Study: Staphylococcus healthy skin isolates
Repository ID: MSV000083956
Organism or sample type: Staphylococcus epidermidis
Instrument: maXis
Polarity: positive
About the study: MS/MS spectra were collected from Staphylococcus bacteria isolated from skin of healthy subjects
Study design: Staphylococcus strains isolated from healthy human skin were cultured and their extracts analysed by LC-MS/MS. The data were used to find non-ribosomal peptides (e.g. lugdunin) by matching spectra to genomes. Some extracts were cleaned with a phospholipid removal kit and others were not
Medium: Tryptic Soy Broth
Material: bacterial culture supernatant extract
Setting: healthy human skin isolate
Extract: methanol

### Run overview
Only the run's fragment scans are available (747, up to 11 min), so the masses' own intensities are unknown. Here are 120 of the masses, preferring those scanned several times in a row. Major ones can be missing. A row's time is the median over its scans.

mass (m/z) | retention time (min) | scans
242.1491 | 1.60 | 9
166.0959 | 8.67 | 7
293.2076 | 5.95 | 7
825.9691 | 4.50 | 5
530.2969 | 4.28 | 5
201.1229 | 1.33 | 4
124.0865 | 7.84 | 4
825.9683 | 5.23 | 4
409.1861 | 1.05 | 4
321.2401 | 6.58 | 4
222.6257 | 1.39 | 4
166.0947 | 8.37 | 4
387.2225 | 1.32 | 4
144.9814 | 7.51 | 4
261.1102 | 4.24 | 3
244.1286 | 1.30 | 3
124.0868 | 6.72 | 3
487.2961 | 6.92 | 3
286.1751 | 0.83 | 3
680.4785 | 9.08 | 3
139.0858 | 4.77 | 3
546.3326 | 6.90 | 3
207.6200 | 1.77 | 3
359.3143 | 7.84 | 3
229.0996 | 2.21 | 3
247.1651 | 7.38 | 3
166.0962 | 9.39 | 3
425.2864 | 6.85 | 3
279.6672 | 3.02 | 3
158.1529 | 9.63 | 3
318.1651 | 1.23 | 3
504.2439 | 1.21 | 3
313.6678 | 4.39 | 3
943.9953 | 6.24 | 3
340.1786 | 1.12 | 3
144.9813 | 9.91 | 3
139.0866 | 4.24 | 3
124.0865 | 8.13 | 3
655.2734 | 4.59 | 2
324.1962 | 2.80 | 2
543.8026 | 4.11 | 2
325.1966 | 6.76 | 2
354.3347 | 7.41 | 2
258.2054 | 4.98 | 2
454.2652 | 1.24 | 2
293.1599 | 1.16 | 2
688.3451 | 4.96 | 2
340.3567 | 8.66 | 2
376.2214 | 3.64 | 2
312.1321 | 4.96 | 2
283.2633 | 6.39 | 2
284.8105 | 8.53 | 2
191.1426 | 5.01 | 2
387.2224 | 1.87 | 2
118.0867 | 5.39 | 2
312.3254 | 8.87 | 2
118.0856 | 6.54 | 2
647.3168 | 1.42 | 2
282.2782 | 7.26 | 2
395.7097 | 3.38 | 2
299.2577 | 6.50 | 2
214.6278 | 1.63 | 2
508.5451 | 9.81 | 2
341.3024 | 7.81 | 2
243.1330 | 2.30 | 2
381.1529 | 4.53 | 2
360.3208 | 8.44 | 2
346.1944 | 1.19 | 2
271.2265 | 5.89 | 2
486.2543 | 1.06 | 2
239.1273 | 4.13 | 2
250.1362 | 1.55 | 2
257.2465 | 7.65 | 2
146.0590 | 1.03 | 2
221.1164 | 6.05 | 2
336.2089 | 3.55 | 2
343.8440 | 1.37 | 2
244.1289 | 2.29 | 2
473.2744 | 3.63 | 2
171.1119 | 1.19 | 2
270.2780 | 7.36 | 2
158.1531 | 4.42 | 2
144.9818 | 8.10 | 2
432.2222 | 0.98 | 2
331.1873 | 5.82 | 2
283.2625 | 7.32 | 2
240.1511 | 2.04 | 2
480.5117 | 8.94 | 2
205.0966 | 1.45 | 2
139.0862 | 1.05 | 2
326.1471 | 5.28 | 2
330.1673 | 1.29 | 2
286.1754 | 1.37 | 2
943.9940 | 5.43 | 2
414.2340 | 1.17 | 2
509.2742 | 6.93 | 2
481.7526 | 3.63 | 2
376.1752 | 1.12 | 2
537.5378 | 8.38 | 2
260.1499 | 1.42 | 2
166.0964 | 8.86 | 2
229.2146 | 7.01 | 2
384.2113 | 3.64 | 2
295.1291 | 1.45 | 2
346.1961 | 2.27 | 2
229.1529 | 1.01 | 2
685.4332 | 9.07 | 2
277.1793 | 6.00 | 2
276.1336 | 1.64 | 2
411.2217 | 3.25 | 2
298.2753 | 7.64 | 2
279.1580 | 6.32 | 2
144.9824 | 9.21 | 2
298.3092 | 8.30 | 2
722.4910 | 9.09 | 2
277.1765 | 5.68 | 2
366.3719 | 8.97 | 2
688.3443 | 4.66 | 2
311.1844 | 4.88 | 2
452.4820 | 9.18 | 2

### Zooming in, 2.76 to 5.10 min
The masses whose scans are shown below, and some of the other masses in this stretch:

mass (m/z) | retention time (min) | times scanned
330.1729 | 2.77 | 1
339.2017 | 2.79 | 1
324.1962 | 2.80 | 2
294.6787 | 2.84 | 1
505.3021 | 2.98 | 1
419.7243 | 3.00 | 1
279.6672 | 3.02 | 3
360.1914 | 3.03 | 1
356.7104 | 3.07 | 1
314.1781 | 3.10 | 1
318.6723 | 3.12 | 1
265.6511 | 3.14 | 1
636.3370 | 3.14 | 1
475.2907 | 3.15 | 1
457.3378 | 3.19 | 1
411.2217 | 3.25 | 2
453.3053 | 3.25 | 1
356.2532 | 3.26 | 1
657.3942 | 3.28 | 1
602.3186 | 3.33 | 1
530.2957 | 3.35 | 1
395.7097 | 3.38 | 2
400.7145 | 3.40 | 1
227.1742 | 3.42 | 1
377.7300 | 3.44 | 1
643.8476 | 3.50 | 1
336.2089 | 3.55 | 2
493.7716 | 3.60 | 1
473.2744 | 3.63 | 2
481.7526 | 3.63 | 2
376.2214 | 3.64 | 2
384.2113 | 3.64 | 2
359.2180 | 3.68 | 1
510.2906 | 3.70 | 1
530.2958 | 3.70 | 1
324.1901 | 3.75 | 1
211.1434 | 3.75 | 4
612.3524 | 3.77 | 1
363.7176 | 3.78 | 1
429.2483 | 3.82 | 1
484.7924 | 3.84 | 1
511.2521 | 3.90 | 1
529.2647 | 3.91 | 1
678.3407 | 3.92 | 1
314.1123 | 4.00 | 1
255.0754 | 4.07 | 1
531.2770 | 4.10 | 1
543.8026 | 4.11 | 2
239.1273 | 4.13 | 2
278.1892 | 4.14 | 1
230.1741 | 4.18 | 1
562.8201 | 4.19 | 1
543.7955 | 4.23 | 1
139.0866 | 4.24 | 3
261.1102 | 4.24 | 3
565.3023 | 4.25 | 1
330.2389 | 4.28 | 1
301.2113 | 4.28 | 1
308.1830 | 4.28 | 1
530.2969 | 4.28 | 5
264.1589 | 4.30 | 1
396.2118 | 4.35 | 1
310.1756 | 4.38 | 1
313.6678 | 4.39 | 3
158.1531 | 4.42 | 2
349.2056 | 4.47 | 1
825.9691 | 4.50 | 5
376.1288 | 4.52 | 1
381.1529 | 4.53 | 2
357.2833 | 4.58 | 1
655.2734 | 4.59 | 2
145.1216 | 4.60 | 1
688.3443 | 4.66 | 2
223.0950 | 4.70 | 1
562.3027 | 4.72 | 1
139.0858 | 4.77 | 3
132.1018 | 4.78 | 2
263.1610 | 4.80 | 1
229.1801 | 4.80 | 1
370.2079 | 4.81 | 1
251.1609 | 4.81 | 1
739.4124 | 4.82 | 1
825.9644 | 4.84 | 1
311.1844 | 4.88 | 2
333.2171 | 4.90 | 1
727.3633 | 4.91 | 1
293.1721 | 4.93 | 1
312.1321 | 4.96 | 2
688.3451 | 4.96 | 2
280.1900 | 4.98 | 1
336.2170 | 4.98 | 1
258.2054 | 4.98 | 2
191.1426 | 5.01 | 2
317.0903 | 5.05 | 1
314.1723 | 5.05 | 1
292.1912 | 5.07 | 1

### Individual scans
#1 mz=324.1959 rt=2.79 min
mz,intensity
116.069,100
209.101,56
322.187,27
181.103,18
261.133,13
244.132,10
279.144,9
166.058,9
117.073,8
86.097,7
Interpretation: Fragments with one fitting formula: 116.069 C5H10NO2+, 86.097 C5H12N+. Candidate ion formulas, none certain: C18H30NO2S+, score 0.10.

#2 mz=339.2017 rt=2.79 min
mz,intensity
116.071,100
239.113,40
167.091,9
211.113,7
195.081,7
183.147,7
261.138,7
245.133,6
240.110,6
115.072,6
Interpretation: Best ion formula, uncertain: C16H27N4O4+.
Assigned peaks:
239.113 C10H15N4O3+
195.081 C14H11O+
183.147 C10H19N2O+
167.091 C7H11N4O+
116.071 C5H10NO2+

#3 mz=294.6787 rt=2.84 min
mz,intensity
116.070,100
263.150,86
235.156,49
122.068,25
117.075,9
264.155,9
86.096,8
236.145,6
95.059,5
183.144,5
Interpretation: Fragments with one fitting formula: 86.096 C5H12N+.

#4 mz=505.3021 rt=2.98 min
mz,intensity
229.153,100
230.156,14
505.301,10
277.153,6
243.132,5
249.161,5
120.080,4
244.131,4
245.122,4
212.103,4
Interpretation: [M+H]+ of C26H40N4O6; a weak lead is CCC(C)C(NC(=O)C1CCCN1C(=O)C(NC(=O)C(N)Cc1ccc(O)cc1)C(C)CC)C(=O)O or something close to it. This scan alone may not settle the call.
Chance of each structure for C26H40N4O6 [M+H]+:
CCC(C)C(NC(=O)C1CCCN1C(=O)C(NC(=O)C(N)Cc1ccc(O)cc1)C(C)CC)C(=O)O 34%
CCC(C)C(NC(=O)C1CCCN1C(=O)C(CC(C)C)NC(=O)C(N)Cc1ccc(O)cc1)C(=O)O (in silico) 3%
none of these 63%
Assigned peaks:
505.301 C26H41N4O6+ (precursor)
229.153 C11H21N2O3+
120.080 C8H10N+

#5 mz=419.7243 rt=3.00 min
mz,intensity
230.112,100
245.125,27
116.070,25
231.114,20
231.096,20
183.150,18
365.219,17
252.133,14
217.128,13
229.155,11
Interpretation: Fragments with one fitting formula: 116.070 C5H10NO2+.

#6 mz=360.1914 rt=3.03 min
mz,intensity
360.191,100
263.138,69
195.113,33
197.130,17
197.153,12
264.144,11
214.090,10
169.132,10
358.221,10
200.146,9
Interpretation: Best ion formula, uncertain: C19H26N3O4+.
Chance of each structure for C19H25N3O4 [M+H]+:
Pro-Pro-Phe, O=C(O)C(Cc1ccccc1)NC(=O)C1CCCN1C(=O)C1CCCN1 38%
Pro-Phe-Pro, O=C(NC(Cc1ccccc1)C(=O)N1CCCC1C(=O)O)C1CCCN1 13%
none of these 49%
Assigned peaks:
360.191 C19H26N3O4+ (precursor)
263.138 C14H19N2O3+ (C5H7NO lost)
197.153 C12H21O2+
197.130 C10H17N2O2+
195.113 C10H15N2O2+
169.132 C9H17N2O+

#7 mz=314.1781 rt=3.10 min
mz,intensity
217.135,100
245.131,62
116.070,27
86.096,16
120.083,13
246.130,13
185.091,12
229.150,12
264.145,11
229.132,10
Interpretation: Fragments with one fitting formula: 116.070 C5H10NO2+, 86.096 C5H12N+.

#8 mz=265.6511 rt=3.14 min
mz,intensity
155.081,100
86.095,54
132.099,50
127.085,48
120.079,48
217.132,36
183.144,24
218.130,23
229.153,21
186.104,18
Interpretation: Not annotated.

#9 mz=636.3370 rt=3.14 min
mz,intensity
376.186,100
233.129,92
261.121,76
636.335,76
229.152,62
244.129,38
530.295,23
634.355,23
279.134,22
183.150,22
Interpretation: Ion C34H46N5O7+, likely [M+H]+ of C34H45N5O7; structure open. This scan alone may not settle the call.
Chance of each structure for C34H45N5O7 [M+H]+:
CC(C)CC(NC(=O)C(N)Cc1ccccc1)C(=O)N1CCCC1C(=O)NC(Cc1ccc(O)cc1)C(=O)N1CCCC1C(=O)O (in silico) 5%
CCC(C)C(NC(=O)C(N)Cc1ccccc1)C(=O)N1CCCC1C(=O)NC(Cc1ccc(O)cc1)C(=O)N1CCCC1C(=O)O (in silico) 5%
none of these 90%
Assigned peaks:
636.335 C34H46N5O7+ (precursor)
279.134 C14H19N2O4+
244.129 C10H18N3O4+
233.129 C13H17N2O2+
229.152 C11H21N2O3+
183.150 C10H19N2O+

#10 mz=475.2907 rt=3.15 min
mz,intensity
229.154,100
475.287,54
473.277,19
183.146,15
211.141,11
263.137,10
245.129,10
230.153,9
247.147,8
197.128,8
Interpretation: Best ion formula, uncertain: C25H39N4O5+.
Assigned peaks:
475.287 C25H39N4O5+ (precursor)
247.147 C19H19+
230.153 C15H20NO+
229.154 C11H21N2O3+
211.141 C6H19N4O4+
197.128 C10H17N2O2+

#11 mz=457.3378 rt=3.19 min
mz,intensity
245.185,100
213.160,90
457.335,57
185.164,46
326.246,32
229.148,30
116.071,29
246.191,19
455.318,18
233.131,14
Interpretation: Ion C23H45N4O5+, likely [M+H]+ of C23H44N4O5; structure open. This scan alone may not settle the call.
Assigned peaks:
457.335 C23H45N4O5+ (precursor)
245.185 C12H25N2O3+
213.160 C11H21N2O2+
185.164 C10H21N2O+
116.071 C5H10NO2+

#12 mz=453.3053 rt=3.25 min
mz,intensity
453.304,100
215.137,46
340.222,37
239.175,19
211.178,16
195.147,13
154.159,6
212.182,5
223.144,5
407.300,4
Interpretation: Ion C23H41N4O5+, likely [M+H]+ of C23H40N4O5; structure open.
Assigned peaks:
453.304 C23H41N4O5+ (precursor)
407.300 C22H39N4O3+ (CH2O2 lost)
340.222 C17H30N3O4+
239.175 C13H23N2O2+
223.144 C12H19N2O2+
215.137 C10H19N2O3+
211.178 C12H23N2O+
195.147 C11H19N2O+
154.159 C10H20N+

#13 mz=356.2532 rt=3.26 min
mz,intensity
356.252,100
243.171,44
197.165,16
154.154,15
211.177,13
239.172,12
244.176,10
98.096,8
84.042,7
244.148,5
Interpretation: Ion C18H34N3O4+, likely [M+H]+ of C18H33N3O4; structure open. This scan alone may not settle the call.
Assigned peaks:
356.252 C18H34N3O4+ (precursor)
197.165 C11H21N2O+
98.096 C6H12N+
84.042 C4H6NO+

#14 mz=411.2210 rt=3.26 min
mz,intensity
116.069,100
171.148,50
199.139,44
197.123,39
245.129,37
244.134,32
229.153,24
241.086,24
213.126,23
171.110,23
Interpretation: Fragments with one fitting formula: 116.069 C5H10NO2+.

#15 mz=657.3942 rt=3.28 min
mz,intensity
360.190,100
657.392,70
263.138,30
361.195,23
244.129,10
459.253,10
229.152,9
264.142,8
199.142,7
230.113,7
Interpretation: [M+H]+ of C34H52N6O7; a weak lead is CC(C)C(N)C(=O)NC(C(=O)NC(C(=O)N1CCCC1C(=O)N1CCCC1C(=O)NC(Cc1ccccc1)C(=O)O)C(C)C)C(C)C or something close to it. Class: Polypeptides.
Assigned peaks:
263.138 C14H19N2O3+
244.129 C10H18N3O4+
230.113 C9H16N3O4+
229.152 C11H21N2O3+

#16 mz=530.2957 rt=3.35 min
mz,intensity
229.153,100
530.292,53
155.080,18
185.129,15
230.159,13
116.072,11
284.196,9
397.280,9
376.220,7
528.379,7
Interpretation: Ion C27H40N5O6+, likely [M+H]+ of C27H39N5O6; structure open. This scan alone may not settle the call.
Chance of each structure for C27H39N5O6 [M+H]+:
CCC(C)C(NC(=O)C1CCCN1C(=O)C(Cc1ccccc1)NC(=O)C1CCCN1C(=O)CN)C(=O)O 40%
CC(C)CC(NC(=O)C1CCCN1C(=O)C(Cc1ccccc1)NC(=O)C1CCCN1C(=O)CN)C(=O)O 13%
none of these 47%
Assigned peaks:
530.292 C27H40N5O6+ (precursor)
284.196 C14H26N3O3+
229.153 C11H21N2O3+
185.129 C9H17N2O2+
155.080 C7H11N2O2+

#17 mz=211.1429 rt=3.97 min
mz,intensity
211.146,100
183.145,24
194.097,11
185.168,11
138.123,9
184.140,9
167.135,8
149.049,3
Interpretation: Best ion formula, uncertain: C11H19N2O2+.

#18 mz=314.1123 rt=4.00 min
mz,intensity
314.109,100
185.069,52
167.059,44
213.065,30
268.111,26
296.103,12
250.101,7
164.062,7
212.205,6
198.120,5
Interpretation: Precursor loses H2O to 296.103, C5H7NO3 to 185.069. Candidate ion formulas, none certain: C16H16N3O4+, score 0.65. If right, neutral C16H15N3O4, [M+H]+. If C16H16N3O4+: fragments: 296.103 C16H14N3O3+, 268.111 C15H14N3O2+, 213.065 C12H9N2O2+, 185.069 C11H9N2O+, 167.059 C11H7N2+.

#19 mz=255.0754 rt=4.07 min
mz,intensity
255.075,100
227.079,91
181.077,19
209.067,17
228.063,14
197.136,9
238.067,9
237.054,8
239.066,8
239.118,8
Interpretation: Ion C14H11N2O3+, likely [M+H]+ of C14H10N2O3; structure open. This scan alone may not settle the call.
Chance of each structure for C14H10N2O3 [M+H]+:
9H-Pyrido(3,4-b)indole-3-carboxylic acid, 1-acetyl-, CC(=O)c1nc(C(=O)O)cc2c1[nH]c1ccccc12 17%
none of these 83%
Assigned peaks:
255.075 C14H11N2O3+ (precursor)
228.063 C13H10NO3+ (HCN lost)
227.079 C13H11N2O2+ (CO lost)
181.077 C12H9N2+ (C2H2O3 lost)

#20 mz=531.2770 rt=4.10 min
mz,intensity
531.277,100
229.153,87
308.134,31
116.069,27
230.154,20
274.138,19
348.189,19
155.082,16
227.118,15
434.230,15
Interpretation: Fragments with one fitting formula: 116.069 C5H10NO2+.

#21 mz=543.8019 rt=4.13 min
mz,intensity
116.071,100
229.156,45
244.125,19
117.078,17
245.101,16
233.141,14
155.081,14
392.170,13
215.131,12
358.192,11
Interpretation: Fragments with one fitting formula: 116.071 C5H10NO2+.

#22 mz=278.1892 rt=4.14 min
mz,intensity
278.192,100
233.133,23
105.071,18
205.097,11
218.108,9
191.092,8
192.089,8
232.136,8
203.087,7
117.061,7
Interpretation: Composition C20H24N+; not identified further.

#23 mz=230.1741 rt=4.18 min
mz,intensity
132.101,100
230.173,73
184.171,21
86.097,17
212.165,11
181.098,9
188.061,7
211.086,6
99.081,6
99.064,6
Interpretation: Ion C12H24NO3+, likely [M+H]+ of C12H23NO3; structure open. This scan alone may not settle the call.
Assigned peaks:
230.173 C12H24NO3+ (precursor)
212.165 C12H22NO2+ (H2O lost)
184.171 C11H22NO+ (CH2O2 lost)
132.101 C6H14NO2+ (C6H10O lost)
99.081 C6H11O+
86.097 C5H12N+

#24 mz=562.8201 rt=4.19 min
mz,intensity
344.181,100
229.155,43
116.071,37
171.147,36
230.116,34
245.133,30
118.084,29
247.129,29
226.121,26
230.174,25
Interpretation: Fragments with one fitting formula: 118.084 C5H12NO2+, 116.071 C5H10NO2+.

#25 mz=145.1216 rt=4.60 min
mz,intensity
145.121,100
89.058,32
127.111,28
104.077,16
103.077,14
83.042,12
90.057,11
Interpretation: Ion C8H17O2+, likely [M+H]+ of C8H16O2; structure open.
Chance of each structure for C8H16O2 [M+H]+:
octanoate, CCCCCCCC(=O)O 43%
Methyl heptanoate, CCCCCCC(=O)OC 9%
Valproic acid, CCCC(CCC)C(=O)O 7%
5-Methylheptanoic acid, CCC(C)CCCC(=O)O 7%
6-Methylheptanoic acid, CC(C)CCCCC(=O)O 7%
none of these 27%
Assigned peaks:
145.121 C8H17O2+ (precursor)
127.111 C8H15O+ (H2O lost)
103.077 C5H11O2+ (C3H6 lost)

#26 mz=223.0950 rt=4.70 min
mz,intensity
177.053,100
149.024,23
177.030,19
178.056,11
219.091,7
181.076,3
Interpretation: Best structure, with high confidence: Diethyl phthalate, CCOC(=O)c1ccccc1C(=O)OCC (C12H14O4, [M+H]+).
Chance of each structure for C12H14O4 [M+H]+:
Diethyl phthalate, CCOC(=O)c1ccccc1C(=O)OCC 93%
none of these 7%
Assigned peaks:
177.053 C10H9O3+ (C2H6O lost)
149.024 C8H5O3+ (C4H10O lost)

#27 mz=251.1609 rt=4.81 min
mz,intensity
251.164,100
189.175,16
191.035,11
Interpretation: Best ion formula, uncertain: C15H23O3+. This scan alone may not settle the call.

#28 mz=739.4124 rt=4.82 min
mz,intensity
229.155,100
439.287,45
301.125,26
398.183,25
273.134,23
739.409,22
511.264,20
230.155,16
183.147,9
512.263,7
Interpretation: Ion C37H55N8O8+, likely [M+H]+ of C37H54N8O8; structure open.
Assigned peaks:
739.409 C37H55N8O8+ (precursor)
230.155 C15H20NO+
229.155 C11H21N2O3+

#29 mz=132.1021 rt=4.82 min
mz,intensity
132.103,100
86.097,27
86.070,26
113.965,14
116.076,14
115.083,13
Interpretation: Ion C6H14NO2+, likely [M+H]+ of C6H13NO2; structure open.

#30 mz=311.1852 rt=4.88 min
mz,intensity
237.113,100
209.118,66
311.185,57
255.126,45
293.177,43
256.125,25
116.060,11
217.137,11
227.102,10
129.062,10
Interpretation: Best ion formula, uncertain: C17H27O5+. This scan alone may not settle the call.
Assigned peaks:
311.185 C17H27O5+ (precursor)
293.177 C17H25O4+ (H2O lost)
237.113 C13H17O4+ (C4H10O lost)
209.118 C12H17O3+

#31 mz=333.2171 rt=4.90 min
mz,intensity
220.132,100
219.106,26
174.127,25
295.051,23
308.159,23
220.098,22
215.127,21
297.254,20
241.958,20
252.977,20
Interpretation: Composition C19H29N2O3+; not identified further. This scan alone may not settle the call.

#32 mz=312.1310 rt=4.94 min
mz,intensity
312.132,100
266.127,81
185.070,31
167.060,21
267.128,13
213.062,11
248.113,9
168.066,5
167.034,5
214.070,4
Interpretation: [M+H]+ of C17H17N3O3; best candidate, uncertain: CC(C)C(NC(=O)c1cc2c(cn1)[nH]c1ccccc12)C(=O)O.
Chance of each structure for C17H17N3O3 [M+H]+:
CC(C)C(NC(=O)c1cc2c(cn1)[nH]c1ccccc12)C(=O)O 54%
CC(C)C(NC(=O)c1nccc2c1[nH]c1ccccc12)C(=O)O (in silico) 5%
none of these 41%
Assigned peaks:
312.132 C17H18N3O3+ (precursor)
266.127 C16H16N3O+ (CH2O2 lost)
185.070 C11H9N2O+
167.060 C11H7N2+

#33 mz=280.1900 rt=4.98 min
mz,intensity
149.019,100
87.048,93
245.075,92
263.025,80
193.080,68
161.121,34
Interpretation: Best ion formula, uncertain: C14H27NNaO3+. This ion alone may not settle the call.

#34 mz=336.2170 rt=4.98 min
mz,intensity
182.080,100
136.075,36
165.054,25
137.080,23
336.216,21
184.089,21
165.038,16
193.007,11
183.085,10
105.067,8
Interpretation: [M+H]+ of C19H29NO4; best candidate, uncertain: C10:0 N-Acyl Tyrosine, CCCCCCCCCC(=O)NC(Cc1ccc(O)cc1)C(=O)O.
Chance of each structure for C19H29NO4 [M+H]+:
C10:0 N-Acyl Tyrosine, CCCCCCCCCC(=O)NC(Cc1ccc(O)cc1)C(=O)O 60%
none of these 40%
Assigned peaks:
336.216 C19H30NO4+ (precursor)
182.080 C9H12NO3+
165.054 C9H9O3+
137.080 C5H13O4+
136.075 C8H10NO+

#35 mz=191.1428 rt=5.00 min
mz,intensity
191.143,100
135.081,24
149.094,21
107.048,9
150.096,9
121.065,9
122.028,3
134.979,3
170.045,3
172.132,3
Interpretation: Composition C13H19O+; not identified further.
Assigned peaks:
191.143 C13H19O+ (precursor)
149.094 C10H13O+ (C3H6 lost)
135.081 C9H11O+ (C4H8 lost)
121.065 C8H9O+ (C5H10 lost)
107.048 C7H7O+ (C6H12 lost)

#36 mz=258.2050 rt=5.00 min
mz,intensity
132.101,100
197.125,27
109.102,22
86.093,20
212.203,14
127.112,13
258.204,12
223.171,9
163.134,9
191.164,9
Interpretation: Ion C14H28NO3+, likely [M+H]+ of C14H27NO3; structure open. Class: Carboxylic acids and derivatives.
Assigned peaks:
258.204 C14H28NO3+ (precursor)
223.171 C14H23O2+ (H2O + NH3 lost)
191.164 C10H23O3+ (C4H5N lost)
163.134 C8H19O3+ (C6H9N lost)
132.101 C6H14NO2+
127.112 C8H15O+
109.102 C8H13+

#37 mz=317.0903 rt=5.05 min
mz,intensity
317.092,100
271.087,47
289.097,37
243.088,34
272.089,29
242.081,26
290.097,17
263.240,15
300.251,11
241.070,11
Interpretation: Composition C19H13N2O3+; not identified further. This scan alone may not settle the call.

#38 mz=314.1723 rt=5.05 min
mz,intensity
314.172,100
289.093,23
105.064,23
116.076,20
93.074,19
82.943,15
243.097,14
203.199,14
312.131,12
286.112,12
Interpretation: Composition C17H25NNaO3+; not identified further. This ion alone may not settle the call.

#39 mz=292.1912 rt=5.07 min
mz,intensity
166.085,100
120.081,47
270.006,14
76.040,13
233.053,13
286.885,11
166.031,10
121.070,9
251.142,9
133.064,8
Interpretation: Ion C17H26NO3+, likely [M+H]+ of C17H25NO3; structure open. This scan alone may not settle the call.
Chance of each structure for C17H25NO3 [M+H]+:
Phe-C8:0, CCCCCCCC(=O)NC(Cc1ccccc1)C(=O)O 23%
CC(C)CCCCC(=O)NC(Cc1ccccc1)C(=O)O (in silico) 5%
CCC(C)CCCC(=O)NC(Cc1ccccc1)C(=O)O (in silico) 3%
none of these 69%
Assigned peaks:
166.085 C9H12NO2+
133.064 C9H9O+
120.081 C8H10N+
76.040 C2H6NO2+

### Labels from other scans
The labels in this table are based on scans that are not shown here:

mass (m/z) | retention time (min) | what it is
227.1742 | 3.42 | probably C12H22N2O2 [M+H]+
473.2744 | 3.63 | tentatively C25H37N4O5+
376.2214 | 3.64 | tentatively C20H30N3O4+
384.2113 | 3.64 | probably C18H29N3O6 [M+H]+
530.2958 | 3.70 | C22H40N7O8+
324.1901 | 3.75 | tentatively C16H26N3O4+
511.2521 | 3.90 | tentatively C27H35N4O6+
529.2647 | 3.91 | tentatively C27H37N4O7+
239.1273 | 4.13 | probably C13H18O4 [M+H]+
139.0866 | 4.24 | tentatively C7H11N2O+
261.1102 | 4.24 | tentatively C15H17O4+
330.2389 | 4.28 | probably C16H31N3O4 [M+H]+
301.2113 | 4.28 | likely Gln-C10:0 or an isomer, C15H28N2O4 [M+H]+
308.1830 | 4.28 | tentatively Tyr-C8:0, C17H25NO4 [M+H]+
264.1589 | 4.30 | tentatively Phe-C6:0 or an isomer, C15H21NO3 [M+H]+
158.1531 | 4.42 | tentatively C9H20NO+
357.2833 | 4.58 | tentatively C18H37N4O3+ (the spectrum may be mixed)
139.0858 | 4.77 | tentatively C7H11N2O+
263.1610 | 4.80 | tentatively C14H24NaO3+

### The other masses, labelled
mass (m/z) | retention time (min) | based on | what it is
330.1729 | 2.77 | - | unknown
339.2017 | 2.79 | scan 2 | tentatively C16H27N4O4+
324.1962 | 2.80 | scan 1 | unknown
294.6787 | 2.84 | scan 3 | unknown
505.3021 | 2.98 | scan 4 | tentatively CCC(C)C(NC(=O)C1CCCN1C(=O)C(NC(=O)C(N)Cc1ccc(O)cc1)C(C)CC)C(=O)O or an isomer, C26H40N4O6 [M+H]+
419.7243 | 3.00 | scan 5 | unknown
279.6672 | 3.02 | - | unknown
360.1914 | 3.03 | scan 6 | tentatively C19H26N3O4+
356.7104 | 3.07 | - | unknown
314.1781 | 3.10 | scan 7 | unknown
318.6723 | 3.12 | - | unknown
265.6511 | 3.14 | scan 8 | unknown
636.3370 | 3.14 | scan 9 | probably C34H45N5O7 [M+H]+
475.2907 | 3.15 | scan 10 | tentatively C25H39N4O5+
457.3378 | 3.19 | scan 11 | probably C23H44N4O5 [M+H]+
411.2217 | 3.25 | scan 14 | unknown
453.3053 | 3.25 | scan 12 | probably C23H40N4O5 [M+H]+
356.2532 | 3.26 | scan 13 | probably C18H33N3O4 [M+H]+
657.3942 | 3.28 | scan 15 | tentatively CC(C)C(N)C(=O)NC(C(=O)NC(C(=O)N1CCCC1C(=O)N1CCCC1C(=O)NC(Cc1ccccc1)C(=O)O)C(C)C)C(C)C or an isomer, C34H52N6O7 [M+H]+
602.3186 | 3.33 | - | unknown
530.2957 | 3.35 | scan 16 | probably C27H39N5O6 [M+H]+
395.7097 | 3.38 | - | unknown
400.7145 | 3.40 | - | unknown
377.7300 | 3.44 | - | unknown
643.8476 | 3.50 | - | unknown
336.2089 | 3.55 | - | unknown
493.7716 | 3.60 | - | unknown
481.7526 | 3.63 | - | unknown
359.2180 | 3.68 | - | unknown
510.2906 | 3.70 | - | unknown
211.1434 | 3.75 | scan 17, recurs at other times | tentatively C11H19N2O2+ (perhaps background, or a peak's tail)
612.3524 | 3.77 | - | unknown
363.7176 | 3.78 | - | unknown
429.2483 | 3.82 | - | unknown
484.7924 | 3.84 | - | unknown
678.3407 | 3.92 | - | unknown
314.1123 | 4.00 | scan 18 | unknown
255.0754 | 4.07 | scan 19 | probably C14H10N2O3 [M+H]+
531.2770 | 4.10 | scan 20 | unknown
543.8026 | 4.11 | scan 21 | unknown
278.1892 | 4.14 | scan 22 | probably C20H24N+
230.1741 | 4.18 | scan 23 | probably C12H23NO3 [M+H]+
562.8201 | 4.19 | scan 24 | unknown
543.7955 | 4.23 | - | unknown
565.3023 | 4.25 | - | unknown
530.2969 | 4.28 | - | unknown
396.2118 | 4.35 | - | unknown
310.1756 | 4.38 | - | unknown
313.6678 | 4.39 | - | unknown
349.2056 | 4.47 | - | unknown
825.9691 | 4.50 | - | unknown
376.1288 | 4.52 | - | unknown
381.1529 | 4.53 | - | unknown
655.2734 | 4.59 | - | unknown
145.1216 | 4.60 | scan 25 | probably C8H16O2 [M+H]+
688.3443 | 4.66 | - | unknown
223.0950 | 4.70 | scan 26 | Diethyl phthalate, C12H14O4 [M+H]+, usually a lab contaminant
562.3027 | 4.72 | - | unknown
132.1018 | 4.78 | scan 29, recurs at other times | probably C6H13NO2 [M+H]+ (perhaps background, or a peak's tail)
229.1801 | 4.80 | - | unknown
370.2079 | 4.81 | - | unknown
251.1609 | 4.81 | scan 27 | tentatively C15H23O3+
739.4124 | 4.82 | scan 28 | probably C37H54N8O8 [M+H]+
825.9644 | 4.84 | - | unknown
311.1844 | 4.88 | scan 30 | tentatively C17H27O5+
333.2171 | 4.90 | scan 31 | probably C19H29N2O3+
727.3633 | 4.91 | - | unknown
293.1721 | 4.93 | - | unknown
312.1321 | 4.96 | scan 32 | tentatively CC(C)C(NC(=O)c1cc2c(cn1)[nH]c1ccccc12)C(=O)O, C17H17N3O3 [M+H]+
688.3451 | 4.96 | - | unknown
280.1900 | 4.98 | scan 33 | tentatively C14H27NNaO3+
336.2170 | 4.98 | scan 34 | tentatively C10:0 N-Acyl Tyrosine, C19H29NO4 [M+H]+
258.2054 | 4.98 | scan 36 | probably C14H27NO3 [M+H]+
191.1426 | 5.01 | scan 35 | C13H19O+
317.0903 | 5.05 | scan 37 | probably C19H13N2O3+
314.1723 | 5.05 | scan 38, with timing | probably [M+Na]+ of the molecule that gives 292.1912 (C17H25NO3)
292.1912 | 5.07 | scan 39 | probably C17H25NO3 [M+H]+

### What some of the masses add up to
- At 5.07 min, 2 masses probably come from one molecule, C17H25NO3: 292.1912 [M+H]+ and 314.1723 [M+Na]+.